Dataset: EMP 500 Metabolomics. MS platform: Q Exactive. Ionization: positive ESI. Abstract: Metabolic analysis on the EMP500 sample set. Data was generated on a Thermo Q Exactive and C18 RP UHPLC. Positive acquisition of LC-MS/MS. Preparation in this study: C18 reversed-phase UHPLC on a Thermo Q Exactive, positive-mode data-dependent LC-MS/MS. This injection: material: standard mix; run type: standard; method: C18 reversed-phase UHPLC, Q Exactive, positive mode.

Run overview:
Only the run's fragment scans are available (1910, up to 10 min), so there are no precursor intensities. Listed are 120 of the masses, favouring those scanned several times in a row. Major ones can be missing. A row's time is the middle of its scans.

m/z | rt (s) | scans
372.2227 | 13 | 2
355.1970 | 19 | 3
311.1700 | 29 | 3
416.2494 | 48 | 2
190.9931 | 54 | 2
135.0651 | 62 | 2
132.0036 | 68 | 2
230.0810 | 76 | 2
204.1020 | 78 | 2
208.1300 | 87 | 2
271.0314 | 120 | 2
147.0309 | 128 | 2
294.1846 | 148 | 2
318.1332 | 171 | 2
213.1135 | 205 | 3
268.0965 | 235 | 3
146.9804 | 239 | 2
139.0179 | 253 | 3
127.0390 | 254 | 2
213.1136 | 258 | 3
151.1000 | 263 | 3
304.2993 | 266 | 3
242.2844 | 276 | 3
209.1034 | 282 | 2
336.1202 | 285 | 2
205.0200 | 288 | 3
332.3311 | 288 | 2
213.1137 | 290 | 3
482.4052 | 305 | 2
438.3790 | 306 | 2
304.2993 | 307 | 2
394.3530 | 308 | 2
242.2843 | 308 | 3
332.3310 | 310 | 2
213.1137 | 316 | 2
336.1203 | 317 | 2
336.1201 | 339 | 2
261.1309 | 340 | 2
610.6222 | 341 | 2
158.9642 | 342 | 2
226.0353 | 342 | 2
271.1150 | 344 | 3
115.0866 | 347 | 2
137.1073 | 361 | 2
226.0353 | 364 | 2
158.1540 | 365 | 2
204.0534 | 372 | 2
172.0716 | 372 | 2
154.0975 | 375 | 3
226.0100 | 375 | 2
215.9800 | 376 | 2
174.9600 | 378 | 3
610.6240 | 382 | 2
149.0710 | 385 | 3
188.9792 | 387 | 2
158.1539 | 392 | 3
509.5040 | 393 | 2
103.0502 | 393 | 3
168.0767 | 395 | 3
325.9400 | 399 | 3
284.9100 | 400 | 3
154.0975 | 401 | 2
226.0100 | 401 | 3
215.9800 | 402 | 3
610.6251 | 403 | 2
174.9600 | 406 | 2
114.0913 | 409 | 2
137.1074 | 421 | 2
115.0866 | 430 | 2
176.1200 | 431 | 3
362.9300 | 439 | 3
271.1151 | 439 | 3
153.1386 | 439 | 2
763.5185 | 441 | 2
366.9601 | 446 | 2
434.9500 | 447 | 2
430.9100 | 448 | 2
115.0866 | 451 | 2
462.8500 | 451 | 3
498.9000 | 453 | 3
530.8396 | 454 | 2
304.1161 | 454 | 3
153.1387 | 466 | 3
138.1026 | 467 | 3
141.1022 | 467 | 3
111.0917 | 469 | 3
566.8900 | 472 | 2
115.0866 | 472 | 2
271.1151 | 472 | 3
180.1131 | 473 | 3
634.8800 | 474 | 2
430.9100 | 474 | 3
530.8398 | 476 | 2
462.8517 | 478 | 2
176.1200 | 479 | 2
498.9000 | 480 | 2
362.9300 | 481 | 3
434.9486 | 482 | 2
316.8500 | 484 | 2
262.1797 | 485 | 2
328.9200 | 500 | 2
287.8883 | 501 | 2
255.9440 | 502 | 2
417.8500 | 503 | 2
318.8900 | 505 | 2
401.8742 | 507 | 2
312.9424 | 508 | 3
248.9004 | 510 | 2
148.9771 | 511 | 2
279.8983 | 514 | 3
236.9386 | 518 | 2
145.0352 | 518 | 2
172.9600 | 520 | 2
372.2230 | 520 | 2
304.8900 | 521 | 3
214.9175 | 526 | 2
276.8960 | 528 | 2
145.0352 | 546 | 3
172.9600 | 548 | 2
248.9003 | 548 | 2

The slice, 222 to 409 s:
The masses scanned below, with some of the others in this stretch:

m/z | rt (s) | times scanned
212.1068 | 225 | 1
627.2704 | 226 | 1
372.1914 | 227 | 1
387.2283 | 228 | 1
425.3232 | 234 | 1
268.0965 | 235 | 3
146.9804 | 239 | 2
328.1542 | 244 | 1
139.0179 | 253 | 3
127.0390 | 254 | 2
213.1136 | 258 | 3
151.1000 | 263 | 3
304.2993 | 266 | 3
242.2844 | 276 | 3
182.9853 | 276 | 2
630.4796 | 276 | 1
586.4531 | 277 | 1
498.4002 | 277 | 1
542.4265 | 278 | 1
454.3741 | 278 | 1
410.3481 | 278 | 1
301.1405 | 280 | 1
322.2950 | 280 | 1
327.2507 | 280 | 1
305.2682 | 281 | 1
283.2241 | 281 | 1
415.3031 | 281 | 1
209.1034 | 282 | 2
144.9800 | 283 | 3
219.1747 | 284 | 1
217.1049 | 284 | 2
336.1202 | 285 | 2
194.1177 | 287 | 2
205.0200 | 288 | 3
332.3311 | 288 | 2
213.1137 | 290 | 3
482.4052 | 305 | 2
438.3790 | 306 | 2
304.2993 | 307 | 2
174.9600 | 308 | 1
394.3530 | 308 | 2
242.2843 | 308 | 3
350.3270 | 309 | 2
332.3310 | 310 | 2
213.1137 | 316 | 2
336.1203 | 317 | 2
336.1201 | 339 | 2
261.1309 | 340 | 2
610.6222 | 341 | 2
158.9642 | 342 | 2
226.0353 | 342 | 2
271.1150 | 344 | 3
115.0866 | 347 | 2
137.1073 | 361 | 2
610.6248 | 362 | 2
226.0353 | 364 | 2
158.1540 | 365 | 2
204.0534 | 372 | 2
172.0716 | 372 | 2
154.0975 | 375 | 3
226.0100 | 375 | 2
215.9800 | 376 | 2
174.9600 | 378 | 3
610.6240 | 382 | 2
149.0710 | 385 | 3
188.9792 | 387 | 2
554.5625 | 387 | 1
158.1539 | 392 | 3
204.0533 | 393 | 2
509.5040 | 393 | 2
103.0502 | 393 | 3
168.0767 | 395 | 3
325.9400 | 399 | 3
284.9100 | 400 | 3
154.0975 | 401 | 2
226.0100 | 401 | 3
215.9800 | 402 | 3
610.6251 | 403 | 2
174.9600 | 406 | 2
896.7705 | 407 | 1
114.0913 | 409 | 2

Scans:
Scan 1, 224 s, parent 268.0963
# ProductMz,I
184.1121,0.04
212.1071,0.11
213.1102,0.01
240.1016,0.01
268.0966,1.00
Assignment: The ion is C16H14NO3+. Estimated probability 0.99. Class: Coumarins and derivatives.
Peak formulas, by exact mass:
184.1121 C13H14N+ (loss of C3O3)
212.1071 C14H14NO+ (loss of C2O2)
240.1016 C15H14NO2+ (loss of CO)
268.0966 precursor

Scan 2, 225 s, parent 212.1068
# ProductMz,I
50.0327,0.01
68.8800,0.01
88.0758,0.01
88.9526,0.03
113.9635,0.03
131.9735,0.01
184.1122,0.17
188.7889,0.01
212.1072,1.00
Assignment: Best ion formula, uncertain: C14H14NO+. Estimated probability 0.78.
Peak formulas, by exact mass:
184.1122 C13H14N+ (loss of CO)
212.1072 precursor

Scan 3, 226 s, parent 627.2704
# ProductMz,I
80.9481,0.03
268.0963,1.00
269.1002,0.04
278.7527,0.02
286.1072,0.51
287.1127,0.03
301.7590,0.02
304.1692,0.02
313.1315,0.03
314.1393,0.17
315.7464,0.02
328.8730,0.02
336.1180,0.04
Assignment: The ion is C36H39N2O8+. Estimated probability 0.99. Class: Coumarins and derivatives.
Peak formulas, by exact mass:
268.0963 C16H14NO3+
286.1072 C16H16NO4+
314.1393 C18H20NO4+

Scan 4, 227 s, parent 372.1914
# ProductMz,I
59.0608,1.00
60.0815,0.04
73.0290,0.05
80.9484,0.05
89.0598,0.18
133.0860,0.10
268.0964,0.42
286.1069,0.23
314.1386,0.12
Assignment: Formula C20H25N3O4 ([M+H]+), rings plus double bonds: 10. No structure assigned.
Peak formulas, by exact mass:
59.0608 C2H7N2+
73.0290 C3H5O2+
268.0964 C16H14NO3+
286.1069 C16H16NO4+ (loss of C4H10N2)
314.1386 C18H20NO4+ (loss of C2H6N2)

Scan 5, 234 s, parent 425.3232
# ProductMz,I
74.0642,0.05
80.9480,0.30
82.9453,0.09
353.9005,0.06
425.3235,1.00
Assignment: The ion is C23H46NaO5+. Another ion of the same compound would help confirm this.

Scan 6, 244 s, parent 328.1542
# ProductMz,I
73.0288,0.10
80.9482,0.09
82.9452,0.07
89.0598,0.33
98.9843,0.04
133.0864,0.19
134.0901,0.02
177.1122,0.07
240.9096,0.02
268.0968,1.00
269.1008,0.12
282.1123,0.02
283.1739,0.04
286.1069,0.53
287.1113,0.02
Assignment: Likely formula C19H21NO4 ([M+H]+, ion C19H22NO4+). Estimated probability 0.94.
Peak formulas, by exact mass:
73.0288 C3H5O2+
268.0968 C16H14NO3+ (loss of C3H8O)
286.1069 C16H16NO4+ (loss of C3H6)
Possible structures for C19H21NO4 [M+H]+ (probability):
CC(C)OC(=O)c1cc2cc3c4c(c2oc1=O)CCCN4CCC3, p=0.46
CCCOC(=O)c1cc2cc3c4c(c2oc1=O)CCCN4CCC3 (in silico), p=0.03
something else, p=0.51

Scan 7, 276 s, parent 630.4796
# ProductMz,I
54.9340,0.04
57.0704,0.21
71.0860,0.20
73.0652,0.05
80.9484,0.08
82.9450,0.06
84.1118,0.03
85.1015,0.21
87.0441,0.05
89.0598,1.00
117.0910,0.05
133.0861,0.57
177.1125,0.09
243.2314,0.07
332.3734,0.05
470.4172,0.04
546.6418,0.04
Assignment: Tentatively CCCCCCCCCCCOCCOCCOCCOCCOCCOCCOCCOCCOCCOCCO or a related isomer (C31H64O11, [M+NH4]+). Estimated probability 0.59. Class: Organooxygen compounds.
Peak formulas, by exact mass:
57.0704 C4H9+
71.0860 C5H11+
73.0652 C4H9O+
85.1015 C6H13+
87.0441 C4H7O2+
89.0598 C4H9O2+
117.0910 C6H13O2+
133.0861 C6H13O3+
177.1125 C8H17O4+
243.2314 C15H31O2+

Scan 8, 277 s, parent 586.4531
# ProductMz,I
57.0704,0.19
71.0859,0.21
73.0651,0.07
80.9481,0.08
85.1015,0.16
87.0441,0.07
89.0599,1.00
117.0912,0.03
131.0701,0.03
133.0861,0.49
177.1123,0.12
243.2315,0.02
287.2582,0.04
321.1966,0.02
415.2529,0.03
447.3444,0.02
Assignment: Tentatively CCCCCCCCCCCOCCOCCOCCOCCOCCOCCOCCOCCOCCO or a related isomer (C29H60O10, [M+NH4]+). Estimated probability 0.52. Class: Organooxygen compounds.
Peak formulas, by exact mass:
57.0704 C4H9+
71.0859 C5H11+
73.0651 C4H9O+
85.1015 C6H13+
87.0441 C4H7O2+
89.0599 C4H9O2+
133.0861 C6H13O3+
177.1123 C8H17O4+
287.2582 C17H35O3+

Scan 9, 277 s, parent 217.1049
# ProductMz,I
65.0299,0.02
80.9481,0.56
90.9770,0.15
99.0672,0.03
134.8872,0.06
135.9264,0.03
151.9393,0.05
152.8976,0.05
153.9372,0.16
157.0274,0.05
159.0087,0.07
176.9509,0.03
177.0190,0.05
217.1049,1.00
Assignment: Likely inorganic or metal-containing ion. Estimated probability 0.80.

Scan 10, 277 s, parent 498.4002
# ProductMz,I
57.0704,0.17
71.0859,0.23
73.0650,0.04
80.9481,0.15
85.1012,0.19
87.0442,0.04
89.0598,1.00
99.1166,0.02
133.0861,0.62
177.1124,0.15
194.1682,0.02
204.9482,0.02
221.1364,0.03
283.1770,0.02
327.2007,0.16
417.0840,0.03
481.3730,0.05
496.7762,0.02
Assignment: Tentatively CCCCCCCCCCCOCCOCCOCCOCCOCCOCCOCCO or a related isomer (C25H52O8, [M+NH4]+). Estimated probability 0.52. Class: Organooxygen compounds.
Peak formulas, by exact mass:
57.0704 C4H9+
71.0859 C5H11+
85.1012 C6H13+
89.0598 C4H9O2+
133.0861 C6H13O3+
177.1124 C8H17O4+
327.2007 C14H31O8+
481.3730 C25H53O8+ (loss of NH3)

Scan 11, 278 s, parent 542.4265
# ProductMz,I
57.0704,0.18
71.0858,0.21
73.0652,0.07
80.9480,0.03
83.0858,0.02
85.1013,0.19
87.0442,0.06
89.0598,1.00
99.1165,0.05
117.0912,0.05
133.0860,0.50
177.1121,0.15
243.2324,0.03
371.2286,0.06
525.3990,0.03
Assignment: Tentatively CCCCCCCCCCCOCCOCCOCCOCCOCCOCCOCCOCCO or a related isomer (C27H56O9, [M+NH4]+). Estimated probability 0.61.
Peak formulas, by exact mass:
57.0704 C4H9+
71.0858 C5H11+
73.0652 C4H9O+
85.1013 C6H13+
87.0442 C4H7O2+
89.0598 C4H9O2+
99.1165 C7H15+
117.0912 C6H13O2+
133.0860 C6H13O3+
177.1121 C8H17O4+
371.2286 C16H35O9+

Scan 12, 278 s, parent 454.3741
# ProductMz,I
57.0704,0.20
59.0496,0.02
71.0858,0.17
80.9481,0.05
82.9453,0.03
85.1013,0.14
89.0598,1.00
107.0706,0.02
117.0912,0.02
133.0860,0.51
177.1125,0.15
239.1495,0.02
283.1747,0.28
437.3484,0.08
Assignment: Tentatively CCCCCCCCCCCOCCOCCOCCOCCOCCOCCO or a related isomer (C23H48O7, [M+NH4]+). Estimated probability 0.67.
Peak formulas, by exact mass:
57.0704 C4H9+
71.0858 C5H11+
85.1013 C6H13+
89.0598 C4H9O2+
133.0860 C6H13O3+
177.1125 C8H17O4+
283.1747 C12H27O7+
437.3484 C23H49O7+ (loss of NH3)

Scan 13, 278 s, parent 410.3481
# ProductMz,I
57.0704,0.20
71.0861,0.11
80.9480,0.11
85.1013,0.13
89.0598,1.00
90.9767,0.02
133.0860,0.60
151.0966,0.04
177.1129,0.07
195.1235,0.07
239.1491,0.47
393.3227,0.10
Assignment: Tentatively 2-[2-[2-[2-(2-undecoxyethoxy)ethoxy]ethoxy]ethoxy]ethanol, CCCCCCCCCCCOCCOCCOCCOCCOCCO or a related isomer (C21H44O6, [M+NH4]+). Estimated probability 0.65. Class: Organooxygen compounds.
Peak formulas, by exact mass:
57.0704 C4H9+
71.0861 C5H11+
85.1013 C6H13+
195.1235 C8H19O5+
239.1491 C10H23O6+
393.3227 C21H45O6+ (loss of NH3)

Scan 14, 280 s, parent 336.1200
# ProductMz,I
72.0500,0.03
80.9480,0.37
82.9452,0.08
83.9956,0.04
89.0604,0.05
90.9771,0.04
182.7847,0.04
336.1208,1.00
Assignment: The ion is C18H19NNaO4+. Another ion of the same compound would help confirm this.

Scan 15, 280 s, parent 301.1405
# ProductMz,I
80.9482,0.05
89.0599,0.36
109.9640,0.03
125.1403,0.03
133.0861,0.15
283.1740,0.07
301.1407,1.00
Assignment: Best ion formula, uncertain: C16H22NaO4+. A better scan would help confirm this. Estimated probability 0.87.

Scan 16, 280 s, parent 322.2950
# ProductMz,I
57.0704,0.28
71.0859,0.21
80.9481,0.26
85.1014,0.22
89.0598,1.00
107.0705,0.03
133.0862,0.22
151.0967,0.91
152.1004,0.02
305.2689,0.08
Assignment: [M+NH4]+ of C17H36O4; probably 2-[2-(2-undecoxyethoxy)ethoxy]ethanol, CCCCCCCCCCCOCCOCCOCCO or a near isomer. Estimated probability 0.72. Class: Organooxygen compounds.
Peak formulas, by exact mass:
57.0704 C4H9+
71.0859 C5H11+
85.1014 C6H13+
151.0967 C6H15O4+
305.2689 C17H37O4+ (loss of NH3)

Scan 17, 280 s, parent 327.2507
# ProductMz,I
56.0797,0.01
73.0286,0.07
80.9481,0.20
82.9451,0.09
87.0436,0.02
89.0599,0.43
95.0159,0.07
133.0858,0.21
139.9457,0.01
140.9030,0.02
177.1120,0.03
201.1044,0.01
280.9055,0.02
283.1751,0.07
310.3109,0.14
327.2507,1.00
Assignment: Elutes with scan 16, and the two masses fit one molecule, C17H36O4, as [M+NH4]+ there and [M+Na]+ here. Tentatively 2-[2-(2-undecoxyethoxy)ethoxy]ethanol, CCCCCCCCCCCOCCOCCOCCO or a related isomer (C17H36O4, [M+Na]+). Estimated probability 0.65. Class: Organooxygen compounds. Another ion of the same compound would help confirm this.
Peak formulas, by exact mass:
73.0286 C3H5O2+
87.0436 C4H7O2+
327.2507 precursor

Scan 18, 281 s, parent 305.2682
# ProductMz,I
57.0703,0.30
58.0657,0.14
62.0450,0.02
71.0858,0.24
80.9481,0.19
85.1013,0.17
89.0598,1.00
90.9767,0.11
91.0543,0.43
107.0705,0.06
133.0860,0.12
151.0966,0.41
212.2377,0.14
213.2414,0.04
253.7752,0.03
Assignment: Elutes with scan 16, and together they fit one molecule, C17H36O4, as [M+NH4]+ there and [M+H]+ here. Tentatively 2-[2-(2-undecoxyethoxy)ethoxy]ethanol, CCCCCCCCCCCOCCOCCOCCO or a related isomer (C17H36O4, [M+H]+). Estimated probability 0.65. Class: Organooxygen compounds.
Peak formulas, by exact mass:
57.0703 C4H9+
71.0858 C5H11+
85.1013 C6H13+
91.0543 C7H7+
107.0705 C4H11O3+
151.0966 C6H15O4+

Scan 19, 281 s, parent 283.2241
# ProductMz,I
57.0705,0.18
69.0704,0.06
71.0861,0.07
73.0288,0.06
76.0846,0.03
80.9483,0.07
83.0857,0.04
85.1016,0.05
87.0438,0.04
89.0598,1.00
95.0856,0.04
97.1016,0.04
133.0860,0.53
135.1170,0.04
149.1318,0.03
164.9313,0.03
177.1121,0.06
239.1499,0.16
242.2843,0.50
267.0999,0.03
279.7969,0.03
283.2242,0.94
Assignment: Best ion formula, uncertain: C15H32NaO3+. Estimated probability 0.67.
Peak formulas, by exact mass:
57.0705 C4H9+
69.0704 C5H9+
71.0861 C5H11+
73.0288 C3H5O2+
85.1016 C6H13+
97.1016 C7H13+
283.2242 precursor
Possible structures for C15H32O3 [M+Na]+ (probability):
2-(2-undecoxyethoxy)ethanol, CCCCCCCCCCCOCCOCCO, p=0.09
something else, p=0.91

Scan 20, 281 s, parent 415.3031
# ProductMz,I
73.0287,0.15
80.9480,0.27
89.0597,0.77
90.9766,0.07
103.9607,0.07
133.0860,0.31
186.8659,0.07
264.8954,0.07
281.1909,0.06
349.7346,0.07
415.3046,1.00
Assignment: Comes out with scan 13, and together they fit one molecule, C21H44O6, as [M+NH4]+ there and [M+Na]+ here. Tentatively 2-[2-[2-[2-(2-undecoxyethoxy)ethoxy]ethoxy]ethoxy]ethanol, CCCCCCCCCCCOCCOCCOCCOCCOCCO or a related isomer (C21H44O6, [M+Na]+). Estimated probability 0.60. Class: Organooxygen compounds. Another ion of the same compound would help confirm this.
Peak formulas, by exact mass:
73.0287 C3H5O2+
415.3046 precursor

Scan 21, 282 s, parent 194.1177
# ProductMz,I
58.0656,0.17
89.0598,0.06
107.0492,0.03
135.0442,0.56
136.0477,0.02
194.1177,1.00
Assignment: Likely formula C11H16NO2 ([M]+, ion C11H16NO2+). Estimated probability 0.88.
Peak formulas, by exact mass:
58.0656 C3H8N+
107.0492 C7H7O+ (loss of C4H9NO)
135.0442 C8H7O2+ (loss of C3H9N)
194.1177 precursor
Possible structures for C11H16NO2 [M]+ (probability):
(4-carboxyphenyl)methyl-trimethylazanium, C[N+](C)(C)Cc1ccc(C(=O)O)cc1, p=0.57
(3-carboxyphenyl)methyl-trimethylazanium, C[N+](C)(C)Cc1cccc(C(=O)O)c1, p=0.06
something else, p=0.37

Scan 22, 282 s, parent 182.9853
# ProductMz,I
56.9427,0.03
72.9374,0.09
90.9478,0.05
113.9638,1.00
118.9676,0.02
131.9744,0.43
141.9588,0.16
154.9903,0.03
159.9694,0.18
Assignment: Likely inorganic or metal-containing ion. Estimated probability 0.80.

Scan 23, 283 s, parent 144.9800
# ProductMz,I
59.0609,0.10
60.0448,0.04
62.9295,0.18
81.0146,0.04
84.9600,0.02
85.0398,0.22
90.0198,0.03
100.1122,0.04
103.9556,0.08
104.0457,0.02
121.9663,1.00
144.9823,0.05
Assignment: No confident formula. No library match.

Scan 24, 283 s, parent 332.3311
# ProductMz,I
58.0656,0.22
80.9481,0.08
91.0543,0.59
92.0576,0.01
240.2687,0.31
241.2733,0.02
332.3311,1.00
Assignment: [M]+ of C23H42N; probably Benzyl-dimethyl-tetradecylammonium, CCCCCCCCCCCCCC[N+](C)(C)Cc1ccccc1 or a near isomer. Estimated probability 0.86. Class: Benzene and substituted derivatives.
Peak formulas, by exact mass:
58.0656 C3H8N+
91.0543 C7H7+
240.2687 C16H34N+ (loss of C7H8)
332.3311 precursor

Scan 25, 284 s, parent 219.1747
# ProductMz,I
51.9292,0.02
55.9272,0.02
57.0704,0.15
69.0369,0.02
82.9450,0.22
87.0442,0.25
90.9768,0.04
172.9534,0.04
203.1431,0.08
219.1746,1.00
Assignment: Best ion formula, uncertain: C15H23O+.

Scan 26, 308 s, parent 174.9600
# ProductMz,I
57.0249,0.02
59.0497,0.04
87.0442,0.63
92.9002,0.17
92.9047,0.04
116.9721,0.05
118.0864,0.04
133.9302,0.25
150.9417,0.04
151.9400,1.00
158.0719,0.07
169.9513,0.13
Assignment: Likely inorganic or metal-containing ion. Estimated probability 0.80.

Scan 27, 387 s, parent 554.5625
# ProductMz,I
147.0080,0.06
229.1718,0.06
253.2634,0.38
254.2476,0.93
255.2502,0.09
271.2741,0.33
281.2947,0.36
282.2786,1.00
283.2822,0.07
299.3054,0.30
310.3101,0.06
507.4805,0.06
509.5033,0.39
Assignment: Tentative formulas, best first: C34H72N3O2+ 0.15. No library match.

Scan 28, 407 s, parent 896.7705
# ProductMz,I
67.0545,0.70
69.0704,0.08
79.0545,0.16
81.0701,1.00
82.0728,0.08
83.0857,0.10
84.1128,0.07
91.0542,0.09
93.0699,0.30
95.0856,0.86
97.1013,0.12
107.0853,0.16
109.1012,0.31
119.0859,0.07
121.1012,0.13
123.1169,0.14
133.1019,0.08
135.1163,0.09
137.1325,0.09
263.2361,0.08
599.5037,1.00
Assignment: Lipid: TG 54:6 (C57H98O6, [M+NH4]+).
Peak formulas, by exact mass:
67.0545 C5H7+
69.0704 C5H9+
79.0545 C6H7+
81.0701 C6H9+
83.0857 C6H11+
91.0542 C7H7+
93.0699 C7H9+
95.0856 C7H11+
97.1013 C7H13+
107.0853 C8H11+
109.1012 C8H13+
119.0859 C9H11+
121.1012 C9H13+
123.1169 C9H15+
133.1019 C10H13+
135.1163 C10H15+
137.1325 C10H17+
263.2361 C18H31O+
599.5037 C39H67O4+

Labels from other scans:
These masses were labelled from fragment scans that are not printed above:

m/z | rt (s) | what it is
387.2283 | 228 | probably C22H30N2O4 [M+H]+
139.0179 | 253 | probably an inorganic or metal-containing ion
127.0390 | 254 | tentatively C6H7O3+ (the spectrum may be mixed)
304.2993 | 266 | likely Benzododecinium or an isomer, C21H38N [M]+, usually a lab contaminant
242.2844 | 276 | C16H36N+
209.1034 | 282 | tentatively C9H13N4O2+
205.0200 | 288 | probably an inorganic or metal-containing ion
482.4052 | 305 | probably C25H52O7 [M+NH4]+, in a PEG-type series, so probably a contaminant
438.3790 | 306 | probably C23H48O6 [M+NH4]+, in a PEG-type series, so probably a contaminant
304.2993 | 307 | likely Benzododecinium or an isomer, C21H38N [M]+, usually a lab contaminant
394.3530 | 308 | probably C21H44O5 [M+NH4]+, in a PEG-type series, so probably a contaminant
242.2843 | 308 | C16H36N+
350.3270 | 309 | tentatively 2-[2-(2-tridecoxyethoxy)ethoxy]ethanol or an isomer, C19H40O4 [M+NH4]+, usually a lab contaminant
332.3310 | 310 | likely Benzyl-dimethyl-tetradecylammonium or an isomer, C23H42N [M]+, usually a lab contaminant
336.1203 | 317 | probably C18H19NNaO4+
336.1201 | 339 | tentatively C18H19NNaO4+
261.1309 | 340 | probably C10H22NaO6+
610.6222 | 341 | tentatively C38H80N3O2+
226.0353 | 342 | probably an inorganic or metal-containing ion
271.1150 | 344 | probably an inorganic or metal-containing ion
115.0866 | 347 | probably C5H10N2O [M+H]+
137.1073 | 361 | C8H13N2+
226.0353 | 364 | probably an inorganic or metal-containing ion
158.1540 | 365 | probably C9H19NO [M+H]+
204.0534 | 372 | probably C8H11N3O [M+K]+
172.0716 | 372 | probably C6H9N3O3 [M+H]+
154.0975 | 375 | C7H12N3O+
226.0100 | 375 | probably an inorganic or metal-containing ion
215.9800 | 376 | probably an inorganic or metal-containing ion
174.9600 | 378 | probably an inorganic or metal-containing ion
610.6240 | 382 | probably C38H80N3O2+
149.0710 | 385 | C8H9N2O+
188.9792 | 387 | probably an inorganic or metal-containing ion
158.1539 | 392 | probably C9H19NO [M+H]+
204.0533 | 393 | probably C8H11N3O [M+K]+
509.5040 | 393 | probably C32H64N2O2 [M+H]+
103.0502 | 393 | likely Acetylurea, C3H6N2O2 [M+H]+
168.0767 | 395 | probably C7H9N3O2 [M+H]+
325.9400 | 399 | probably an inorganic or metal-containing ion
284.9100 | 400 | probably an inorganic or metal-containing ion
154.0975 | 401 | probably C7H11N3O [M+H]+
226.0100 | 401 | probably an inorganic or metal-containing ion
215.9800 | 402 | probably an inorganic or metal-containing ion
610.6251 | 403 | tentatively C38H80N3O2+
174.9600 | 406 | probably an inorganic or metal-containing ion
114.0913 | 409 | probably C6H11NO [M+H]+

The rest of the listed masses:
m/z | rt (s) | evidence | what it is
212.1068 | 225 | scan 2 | tentatively C14H14NO+
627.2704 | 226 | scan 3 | C36H39N2O8+
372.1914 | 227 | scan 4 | probably C20H25N3O4 [M+H]+
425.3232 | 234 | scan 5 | probably C23H46NaO5+
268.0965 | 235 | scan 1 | C16H14NO3+
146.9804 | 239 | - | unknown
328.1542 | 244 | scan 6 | probably C19H21NO4 [M+H]+
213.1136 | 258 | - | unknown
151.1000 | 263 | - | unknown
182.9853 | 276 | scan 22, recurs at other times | probably an inorganic or metal-containing ion (perhaps background, or a peak's tail)
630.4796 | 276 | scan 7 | tentatively CCCCCCCCCCCOCCOCCOCCOCCOCCOCCOCCOCCOCCOCCO or an isomer, C31H64O11 [M+NH4]+, usually a lab contaminant
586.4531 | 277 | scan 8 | tentatively CCCCCCCCCCCOCCOCCOCCOCCOCCOCCOCCOCCOCCO or an isomer, C29H60O10 [M+NH4]+, usually a lab contaminant
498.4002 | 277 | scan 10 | tentatively CCCCCCCCCCCOCCOCCOCCOCCOCCOCCOCCO or an isomer, C25H52O8 [M+NH4]+, usually a lab contaminant
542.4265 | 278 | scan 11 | tentatively CCCCCCCCCCCOCCOCCOCCOCCOCCOCCOCCOCCO or an isomer, C27H56O9 [M+NH4]+, usually a lab contaminant
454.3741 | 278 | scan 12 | tentatively CCCCCCCCCCCOCCOCCOCCOCCOCCOCCO or an isomer, C23H48O7 [M+NH4]+, usually a lab contaminant
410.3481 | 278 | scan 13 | tentatively 2-[2-[2-[2-(2-undecoxyethoxy)ethoxy]ethoxy]ethoxy]ethanol or an isomer, C21H44O6 [M+NH4]+, usually a lab contaminant
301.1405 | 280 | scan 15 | tentatively C16H22NaO4+
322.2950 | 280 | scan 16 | likely 2-[2-(2-undecoxyethoxy)ethoxy]ethanol or an isomer, C17H36O4 [M+NH4]+, usually a lab contaminant
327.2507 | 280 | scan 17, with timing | probably [M+Na]+ of the molecule that gives 322.2950 (likely 2-[2-(2-undecoxyethoxy)ethoxy]ethanol or an isomer), usually a lab contaminant
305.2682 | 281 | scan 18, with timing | probably [M+H]+ of the molecule that gives 322.2950 (likely 2-[2-(2-undecoxyethoxy)ethoxy]ethanol or an isomer), usually a lab contaminant
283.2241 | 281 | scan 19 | tentatively C15H32NaO3+
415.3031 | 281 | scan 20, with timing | probably [M+Na]+ of the molecule that gives 410.3481 (C21H44O6), usually a lab contaminant
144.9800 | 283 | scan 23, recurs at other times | unknown (perhaps background, or a peak's tail)
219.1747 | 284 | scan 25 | tentatively C15H23O+
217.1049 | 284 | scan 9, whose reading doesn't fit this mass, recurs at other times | unknown (perhaps background, or a peak's tail)
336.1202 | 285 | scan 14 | probably C18H19NNaO4+
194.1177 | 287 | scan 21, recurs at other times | probably C11H16NO2 [M]+ (perhaps background, or a peak's tail)
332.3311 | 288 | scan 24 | likely Benzyl-dimethyl-tetradecylammonium or an isomer, C23H42N [M]+, usually a lab contaminant
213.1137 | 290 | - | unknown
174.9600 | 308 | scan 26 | probably an inorganic or metal-containing ion
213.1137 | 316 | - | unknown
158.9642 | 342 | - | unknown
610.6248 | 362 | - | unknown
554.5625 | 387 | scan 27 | unknown
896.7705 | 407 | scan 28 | TG 54:6, C57H98O6 [M+NH4]+

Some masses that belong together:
- At 278 s, 2 masses probably come from one molecule, tentatively 2-[2-[2-[2-(2-undecoxyethoxy)ethoxy]ethoxy]ethoxy]ethanol or an isomer (C21H44O6), usually a lab contaminant: 410.3481 [M+NH4]+ and 415.3031 [M+Na]+.
- At 280 s, 3 masses probably come from one molecule, likely 2-[2-(2-undecoxyethoxy)ethoxy]ethanol or an isomer (C17H36O4), usually a lab contaminant: 322.2950 [M+NH4]+, 305.2682 [M+H]+ and 327.2507 [M+Na]+.